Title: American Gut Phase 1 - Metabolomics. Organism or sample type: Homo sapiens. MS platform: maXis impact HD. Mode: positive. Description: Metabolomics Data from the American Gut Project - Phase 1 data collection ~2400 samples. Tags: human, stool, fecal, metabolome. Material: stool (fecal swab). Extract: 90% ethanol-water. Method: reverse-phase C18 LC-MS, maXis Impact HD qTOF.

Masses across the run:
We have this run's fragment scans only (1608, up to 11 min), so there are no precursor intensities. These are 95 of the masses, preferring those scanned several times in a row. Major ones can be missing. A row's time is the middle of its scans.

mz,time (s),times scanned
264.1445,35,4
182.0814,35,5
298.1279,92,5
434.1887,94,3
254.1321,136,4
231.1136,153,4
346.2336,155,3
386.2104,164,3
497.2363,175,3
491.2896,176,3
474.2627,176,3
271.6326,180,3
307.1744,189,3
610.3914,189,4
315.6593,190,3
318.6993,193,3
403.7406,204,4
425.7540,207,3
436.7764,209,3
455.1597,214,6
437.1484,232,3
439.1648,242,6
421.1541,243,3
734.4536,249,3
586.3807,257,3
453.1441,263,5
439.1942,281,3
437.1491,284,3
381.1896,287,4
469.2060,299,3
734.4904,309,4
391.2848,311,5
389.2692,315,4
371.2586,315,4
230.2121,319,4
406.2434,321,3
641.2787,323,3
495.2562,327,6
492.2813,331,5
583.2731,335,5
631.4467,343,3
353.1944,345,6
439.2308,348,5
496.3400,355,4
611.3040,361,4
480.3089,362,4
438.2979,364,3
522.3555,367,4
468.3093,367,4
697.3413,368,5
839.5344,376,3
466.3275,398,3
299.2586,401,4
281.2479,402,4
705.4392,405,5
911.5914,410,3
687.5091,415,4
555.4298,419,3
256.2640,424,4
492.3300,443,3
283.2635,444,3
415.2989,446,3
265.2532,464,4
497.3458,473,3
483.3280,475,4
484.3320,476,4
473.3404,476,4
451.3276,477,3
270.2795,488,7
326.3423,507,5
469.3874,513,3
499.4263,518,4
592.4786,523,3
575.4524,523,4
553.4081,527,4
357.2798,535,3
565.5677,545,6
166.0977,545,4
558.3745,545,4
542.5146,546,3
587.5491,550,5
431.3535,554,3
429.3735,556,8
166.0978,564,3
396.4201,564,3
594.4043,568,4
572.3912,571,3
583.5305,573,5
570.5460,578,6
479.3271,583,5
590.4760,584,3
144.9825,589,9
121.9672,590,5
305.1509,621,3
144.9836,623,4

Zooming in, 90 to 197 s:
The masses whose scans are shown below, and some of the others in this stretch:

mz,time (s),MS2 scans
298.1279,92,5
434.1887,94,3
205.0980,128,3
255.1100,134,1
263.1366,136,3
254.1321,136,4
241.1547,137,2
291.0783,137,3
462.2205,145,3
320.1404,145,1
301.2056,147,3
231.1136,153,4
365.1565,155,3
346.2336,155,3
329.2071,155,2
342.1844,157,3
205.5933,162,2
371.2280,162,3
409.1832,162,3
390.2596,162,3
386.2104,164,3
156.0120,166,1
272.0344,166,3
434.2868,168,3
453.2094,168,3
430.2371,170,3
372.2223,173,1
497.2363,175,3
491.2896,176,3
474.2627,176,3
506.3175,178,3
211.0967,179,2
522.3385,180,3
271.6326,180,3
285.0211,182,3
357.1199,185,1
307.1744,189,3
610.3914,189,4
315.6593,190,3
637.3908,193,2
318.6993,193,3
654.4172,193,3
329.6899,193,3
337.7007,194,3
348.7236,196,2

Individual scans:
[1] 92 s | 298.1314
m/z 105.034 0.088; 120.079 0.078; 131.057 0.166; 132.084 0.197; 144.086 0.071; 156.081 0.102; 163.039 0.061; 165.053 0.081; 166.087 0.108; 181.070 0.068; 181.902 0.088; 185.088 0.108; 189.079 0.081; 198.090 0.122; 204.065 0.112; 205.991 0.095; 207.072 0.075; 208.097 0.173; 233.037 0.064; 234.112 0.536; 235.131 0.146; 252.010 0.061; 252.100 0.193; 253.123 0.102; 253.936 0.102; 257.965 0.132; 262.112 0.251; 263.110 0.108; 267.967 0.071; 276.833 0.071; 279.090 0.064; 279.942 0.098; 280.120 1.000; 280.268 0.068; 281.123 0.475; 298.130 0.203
Losses from the precursor: H2O to 280.120. Low-mass fragments fit 166.087 C9H12NO2+, 156.081 C11H10N+.

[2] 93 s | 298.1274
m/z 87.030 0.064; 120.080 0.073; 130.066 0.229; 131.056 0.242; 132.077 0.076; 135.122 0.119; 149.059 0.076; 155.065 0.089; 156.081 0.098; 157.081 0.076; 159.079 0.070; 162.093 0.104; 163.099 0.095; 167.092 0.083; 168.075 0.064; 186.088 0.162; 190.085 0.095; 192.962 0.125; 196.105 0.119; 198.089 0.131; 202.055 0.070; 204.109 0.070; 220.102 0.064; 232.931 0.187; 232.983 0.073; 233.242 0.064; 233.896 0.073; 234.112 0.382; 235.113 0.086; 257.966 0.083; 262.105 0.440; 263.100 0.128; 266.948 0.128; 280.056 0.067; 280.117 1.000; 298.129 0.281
Tentative composition C14H20NO6+. This scan alone may not settle the call. (p = 0.81).
Annotated peaks: 120.080 C8H10N+ (C6H10O6 lost); 149.059 C9H9O2+ (C5H11NO4 lost); 156.081 C11H10N+; 159.079 C11H11O+ (C3H9NO5 lost); 167.092 C6H15O5+ (C8H5NO lost); 190.085 C11H12NO2+ (C3H8O4 lost); 198.089 C10H14O4+•; 234.112 C13H16NO3+ (CH2O2 + H2O lost); 262.105 C14H16NO4+ (2 H2O lost); 280.117 C14H18NO5+ (H2O lost); 298.129 C14H20NO6+ precursor

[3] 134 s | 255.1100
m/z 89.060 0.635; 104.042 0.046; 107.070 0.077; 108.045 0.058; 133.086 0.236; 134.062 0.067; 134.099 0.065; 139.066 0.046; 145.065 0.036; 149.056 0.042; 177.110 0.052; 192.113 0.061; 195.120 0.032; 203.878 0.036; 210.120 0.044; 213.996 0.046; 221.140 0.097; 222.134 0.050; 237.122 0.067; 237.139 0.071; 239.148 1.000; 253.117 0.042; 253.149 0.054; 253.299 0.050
Composition C13H16N2NaO2+; not identified further. This ion alone may not settle the call. Much of the strong signal is not assigned to this ion.

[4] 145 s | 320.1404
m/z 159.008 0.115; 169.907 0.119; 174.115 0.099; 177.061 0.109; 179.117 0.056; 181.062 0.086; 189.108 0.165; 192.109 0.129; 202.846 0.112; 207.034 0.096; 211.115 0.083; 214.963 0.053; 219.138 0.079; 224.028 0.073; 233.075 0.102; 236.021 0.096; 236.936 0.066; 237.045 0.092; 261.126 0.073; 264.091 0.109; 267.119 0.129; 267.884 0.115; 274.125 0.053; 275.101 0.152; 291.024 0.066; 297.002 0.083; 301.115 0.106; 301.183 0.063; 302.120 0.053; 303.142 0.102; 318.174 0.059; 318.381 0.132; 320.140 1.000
Tentative composition C16H19FN3O3+. This scan alone may not settle the call.

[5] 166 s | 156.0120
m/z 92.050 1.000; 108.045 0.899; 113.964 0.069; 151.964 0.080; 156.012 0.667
Tentative composition C6H6NO2S+. This scan alone may not settle the call.

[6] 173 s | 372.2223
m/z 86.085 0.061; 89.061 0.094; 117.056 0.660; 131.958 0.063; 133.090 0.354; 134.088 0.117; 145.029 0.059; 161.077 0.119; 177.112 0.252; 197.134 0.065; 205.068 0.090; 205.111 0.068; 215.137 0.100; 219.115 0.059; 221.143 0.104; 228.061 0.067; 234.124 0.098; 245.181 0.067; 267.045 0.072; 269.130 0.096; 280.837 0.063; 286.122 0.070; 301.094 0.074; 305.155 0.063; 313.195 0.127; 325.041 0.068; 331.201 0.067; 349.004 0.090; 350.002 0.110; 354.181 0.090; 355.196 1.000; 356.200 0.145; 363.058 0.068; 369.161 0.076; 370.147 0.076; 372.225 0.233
Likely O=C(O)CCOCCOCCOCCOCCOCCOCCO (C15H30O9, [M+NH4]+).

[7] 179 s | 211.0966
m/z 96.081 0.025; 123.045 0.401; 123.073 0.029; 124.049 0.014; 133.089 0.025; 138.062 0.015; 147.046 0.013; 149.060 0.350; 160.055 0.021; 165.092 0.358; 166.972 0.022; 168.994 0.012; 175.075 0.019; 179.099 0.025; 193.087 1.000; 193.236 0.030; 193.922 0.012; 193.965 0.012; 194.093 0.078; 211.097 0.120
Likely formula C11H14O4 ([M+H]+, ion C11H15O4+). (p = 0.99).
Possible structures for C11H14O4 [M+H]+ (probability): O=C(O)CCCCc1cc(O)cc(O)c1 42%; 5-34DiHydroxyPhenylValeric acid, O=C(O)CCCCc1ccc(O)c(O)c1 8%; other 50%
Annotated peaks: 123.045 C7H7O2+ (C4H8O2 lost); 149.060 C9H9O2+ (C2H6O2 lost); 193.087 C11H13O3+ (H2O lost); 211.097 C11H15O4+ precursor

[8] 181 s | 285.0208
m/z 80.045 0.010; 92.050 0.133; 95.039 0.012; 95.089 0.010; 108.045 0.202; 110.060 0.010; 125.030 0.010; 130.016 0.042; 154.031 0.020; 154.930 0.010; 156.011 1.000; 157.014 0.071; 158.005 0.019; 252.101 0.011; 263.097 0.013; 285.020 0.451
[M+H]+, C10H9ClN4O2S, Nc1ccc(S(=O)(=O)Nc2ccc(Cl)nn2)cc1, Sulfachloropyridazine [level 2] Could also be Sulfaclozine (Nc1ccc(S(=O)(=O)Nc2cncc(Cl)n2)cc1).
Annotated peaks: 92.050 C6H6N+ (C4H4ClN3O2S lost); 108.045 C6H6NO+ (C4H4ClN3OS lost); 110.060 C6H8NO+ (C4H2ClN3OS lost); 130.016 C4H5ClN3+ (C6H5NO2S lost); 156.011 C6H6NO2S+ (C4H4ClN3 lost); 285.020 C10H10ClN4O2S+ precursor

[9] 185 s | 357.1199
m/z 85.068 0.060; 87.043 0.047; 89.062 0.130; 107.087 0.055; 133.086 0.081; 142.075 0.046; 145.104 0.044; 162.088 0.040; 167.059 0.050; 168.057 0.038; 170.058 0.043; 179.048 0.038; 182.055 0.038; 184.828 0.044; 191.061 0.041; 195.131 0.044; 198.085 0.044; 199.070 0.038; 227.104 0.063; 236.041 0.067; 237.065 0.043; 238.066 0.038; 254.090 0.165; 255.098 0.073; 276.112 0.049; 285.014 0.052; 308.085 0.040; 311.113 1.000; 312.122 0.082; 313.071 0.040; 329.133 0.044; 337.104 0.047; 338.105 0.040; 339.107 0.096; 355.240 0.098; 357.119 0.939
Losses from the precursor: CH2O2 to 311.113. Low-mass fragments fit 133.086 C6H13O3+.

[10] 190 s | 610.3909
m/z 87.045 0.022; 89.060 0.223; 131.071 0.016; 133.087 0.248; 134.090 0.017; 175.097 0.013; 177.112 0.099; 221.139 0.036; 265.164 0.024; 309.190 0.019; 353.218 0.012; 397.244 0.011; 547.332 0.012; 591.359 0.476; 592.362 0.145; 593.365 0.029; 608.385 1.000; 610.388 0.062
Low-mass fragments fit 133.087 C6H13O3+, 89.060 C4H9O2+.

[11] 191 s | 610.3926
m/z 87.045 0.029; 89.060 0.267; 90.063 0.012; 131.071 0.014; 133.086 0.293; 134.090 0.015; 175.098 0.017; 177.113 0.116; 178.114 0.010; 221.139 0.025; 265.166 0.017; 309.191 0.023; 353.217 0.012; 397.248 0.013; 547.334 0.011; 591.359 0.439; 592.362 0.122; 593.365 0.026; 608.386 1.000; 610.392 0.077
Low-mass fragments fit 133.086 C6H13O3+, 89.060 C4H9O2+.

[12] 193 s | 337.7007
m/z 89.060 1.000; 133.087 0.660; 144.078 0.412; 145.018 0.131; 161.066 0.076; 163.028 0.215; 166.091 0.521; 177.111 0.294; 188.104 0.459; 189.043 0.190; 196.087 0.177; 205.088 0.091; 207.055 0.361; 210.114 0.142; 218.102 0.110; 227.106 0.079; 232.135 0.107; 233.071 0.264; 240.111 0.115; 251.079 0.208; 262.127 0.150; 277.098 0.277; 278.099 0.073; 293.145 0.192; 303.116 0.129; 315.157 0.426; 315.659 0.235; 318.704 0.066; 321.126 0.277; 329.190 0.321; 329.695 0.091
Low-mass fragments fit 133.087 C6H13O3+, 89.060 C4H9O2+.

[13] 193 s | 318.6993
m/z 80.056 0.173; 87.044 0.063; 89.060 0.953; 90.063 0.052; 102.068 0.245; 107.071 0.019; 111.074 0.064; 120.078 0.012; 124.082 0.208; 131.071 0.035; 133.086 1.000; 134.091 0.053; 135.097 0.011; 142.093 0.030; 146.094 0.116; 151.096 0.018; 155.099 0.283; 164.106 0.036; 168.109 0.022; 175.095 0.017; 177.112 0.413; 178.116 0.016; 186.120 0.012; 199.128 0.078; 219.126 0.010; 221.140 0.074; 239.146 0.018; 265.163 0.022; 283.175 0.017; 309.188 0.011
Low-mass fragments fit 89.060 C4H9O2+, 87.044 C4H7O2+.

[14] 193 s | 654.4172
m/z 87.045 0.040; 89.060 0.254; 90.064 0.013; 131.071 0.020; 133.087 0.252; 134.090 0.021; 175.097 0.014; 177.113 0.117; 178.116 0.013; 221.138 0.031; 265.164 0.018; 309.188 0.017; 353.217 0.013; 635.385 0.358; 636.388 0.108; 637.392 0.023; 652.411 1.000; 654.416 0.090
Tentatively HO-PEG14-OH, OCCOCCOCCOCCOCCOCCOCCOCCOCCOCCOCCOCCOCCOCCO (C28H58O15, [M+NH4]+). The selected precursor is its M+2 isotope peak. (p = 0.69)

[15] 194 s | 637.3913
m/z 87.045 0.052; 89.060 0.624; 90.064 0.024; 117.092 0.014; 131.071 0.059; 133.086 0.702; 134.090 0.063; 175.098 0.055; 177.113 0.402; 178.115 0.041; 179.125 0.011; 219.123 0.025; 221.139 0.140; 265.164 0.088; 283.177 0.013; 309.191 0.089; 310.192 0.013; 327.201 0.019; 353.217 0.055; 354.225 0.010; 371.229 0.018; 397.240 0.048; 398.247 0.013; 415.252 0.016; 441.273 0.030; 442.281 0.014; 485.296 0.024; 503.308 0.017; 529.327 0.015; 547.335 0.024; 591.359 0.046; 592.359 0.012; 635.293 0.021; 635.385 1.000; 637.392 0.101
Tentatively HO-PEG14-OH, OCCOCCOCCOCCOCCOCCOCCOCCOCCOCCOCCOCCOCCOCCO (C28H58O15, [M+H]+). The selected precursor is its M+2 isotope peak. (p = 0.53)

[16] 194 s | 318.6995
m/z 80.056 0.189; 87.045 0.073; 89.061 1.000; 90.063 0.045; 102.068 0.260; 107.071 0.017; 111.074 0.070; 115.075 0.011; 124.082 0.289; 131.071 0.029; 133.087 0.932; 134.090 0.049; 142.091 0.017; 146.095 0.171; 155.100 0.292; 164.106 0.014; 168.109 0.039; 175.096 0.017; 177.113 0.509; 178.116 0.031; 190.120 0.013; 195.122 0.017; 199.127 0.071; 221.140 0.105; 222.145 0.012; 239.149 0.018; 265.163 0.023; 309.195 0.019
Unassigned.

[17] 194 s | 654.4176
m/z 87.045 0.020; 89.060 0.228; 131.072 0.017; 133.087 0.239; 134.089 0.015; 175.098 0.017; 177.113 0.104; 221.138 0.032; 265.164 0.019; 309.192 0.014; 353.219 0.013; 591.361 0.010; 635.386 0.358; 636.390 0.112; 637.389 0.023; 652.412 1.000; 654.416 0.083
Likely HO-PEG14-OH, OCCOCCOCCOCCOCCOCCOCCOCCOCCOCCOCCOCCOCCOCCO (C28H58O15, [M+NH4]+). The selected precursor is its M+2 isotope peak. (p = 0.71)

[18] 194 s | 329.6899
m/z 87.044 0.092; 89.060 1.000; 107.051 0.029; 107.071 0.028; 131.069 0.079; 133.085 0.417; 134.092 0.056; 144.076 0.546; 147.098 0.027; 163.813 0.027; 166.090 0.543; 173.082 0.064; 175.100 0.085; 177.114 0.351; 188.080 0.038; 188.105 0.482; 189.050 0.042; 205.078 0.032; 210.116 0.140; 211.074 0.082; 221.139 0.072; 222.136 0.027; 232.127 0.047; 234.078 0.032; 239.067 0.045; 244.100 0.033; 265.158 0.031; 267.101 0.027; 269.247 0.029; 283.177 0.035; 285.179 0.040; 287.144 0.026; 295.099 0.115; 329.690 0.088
Low-mass fragments fit 89.060 C4H9O2+, 87.044 C4H7O2+.

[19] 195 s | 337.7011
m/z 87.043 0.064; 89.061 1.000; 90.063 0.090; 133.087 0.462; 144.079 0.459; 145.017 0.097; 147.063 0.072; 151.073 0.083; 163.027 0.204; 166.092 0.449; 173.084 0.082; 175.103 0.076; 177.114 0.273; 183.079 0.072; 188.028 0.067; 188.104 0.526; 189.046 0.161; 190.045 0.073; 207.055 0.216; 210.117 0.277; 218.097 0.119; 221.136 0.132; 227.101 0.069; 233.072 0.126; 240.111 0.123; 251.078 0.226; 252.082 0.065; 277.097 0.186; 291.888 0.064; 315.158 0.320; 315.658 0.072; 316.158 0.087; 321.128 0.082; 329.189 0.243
Low-mass fragments fit 89.061 C4H9O2+, 87.043 C4H7O2+.

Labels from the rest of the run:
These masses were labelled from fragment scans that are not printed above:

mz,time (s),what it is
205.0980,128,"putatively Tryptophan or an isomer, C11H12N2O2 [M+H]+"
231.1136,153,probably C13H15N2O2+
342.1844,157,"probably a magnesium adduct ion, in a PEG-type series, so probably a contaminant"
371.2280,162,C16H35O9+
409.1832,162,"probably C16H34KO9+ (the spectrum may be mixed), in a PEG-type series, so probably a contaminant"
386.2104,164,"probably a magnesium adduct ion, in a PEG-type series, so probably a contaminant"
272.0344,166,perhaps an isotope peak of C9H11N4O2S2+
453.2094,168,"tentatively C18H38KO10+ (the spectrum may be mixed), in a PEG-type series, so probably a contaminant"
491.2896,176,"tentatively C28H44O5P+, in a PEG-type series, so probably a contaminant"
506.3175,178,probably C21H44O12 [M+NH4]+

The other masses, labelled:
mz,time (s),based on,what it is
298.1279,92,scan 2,tentatively C14H20NO6+
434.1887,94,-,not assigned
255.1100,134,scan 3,probably C13H16N2NaO2+ (the spectrum may be mixed)
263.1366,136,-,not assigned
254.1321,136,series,"likely a PEG-type polymer or detergent, in a series 44.026 Da apart in neutral mass"
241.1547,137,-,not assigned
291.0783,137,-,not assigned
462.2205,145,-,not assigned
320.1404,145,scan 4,tentatively C16H19FN3O3+
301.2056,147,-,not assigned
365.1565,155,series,"likely a PEG-type polymer or detergent, in a series 44.026 Da apart in neutral mass"
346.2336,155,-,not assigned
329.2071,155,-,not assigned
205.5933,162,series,"likely a PEG-type polymer or detergent, in a series 44.026 Da apart in neutral mass"
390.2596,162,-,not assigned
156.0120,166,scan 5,tentatively C6H6NO2S+
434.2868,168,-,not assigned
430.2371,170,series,"likely a PEG-type polymer or detergent, in a series 44.026 Da apart in neutral mass"
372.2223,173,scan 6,"likely O=C(O)CCOCCOCCOCCOCCOCCOCCO, C15H30O9 [M+NH4]+, usually a lab contaminant"
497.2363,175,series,"likely a PEG-type polymer or detergent, in a series 44.026 Da apart in neutral mass"
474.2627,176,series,"likely a PEG-type polymer or detergent, in a series 44.026 Da apart in neutral mass"
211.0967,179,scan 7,probably C11H14O4 [M+H]+
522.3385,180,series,"likely a PEG-type polymer or detergent, in a series 44.026 Da apart in neutral mass"
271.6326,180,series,"likely a PEG-type polymer or detergent, in a series 44.026 Da apart in neutral mass"
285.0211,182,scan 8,"putatively Sulfachloropyridazine or an isomer, C10H9ClN4O2S [M+H]+, often an added standard"
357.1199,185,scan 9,not assigned
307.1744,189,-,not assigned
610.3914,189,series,"likely a PEG-type polymer or detergent, in a series 44.026 Da apart in neutral mass"
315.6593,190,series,"likely a PEG-type polymer or detergent, in a series 44.026 Da apart in neutral mass"
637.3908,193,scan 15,perhaps an isotope peak of C28H59O15+
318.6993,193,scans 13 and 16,not assigned
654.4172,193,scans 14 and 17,"perhaps an isotope peak of C28H62NO15+, in a PEG-type series, so probably a contaminant"
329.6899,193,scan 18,not assigned
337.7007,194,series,"likely a PEG-type polymer or detergent, in a series 44.026 Da apart in neutral mass"
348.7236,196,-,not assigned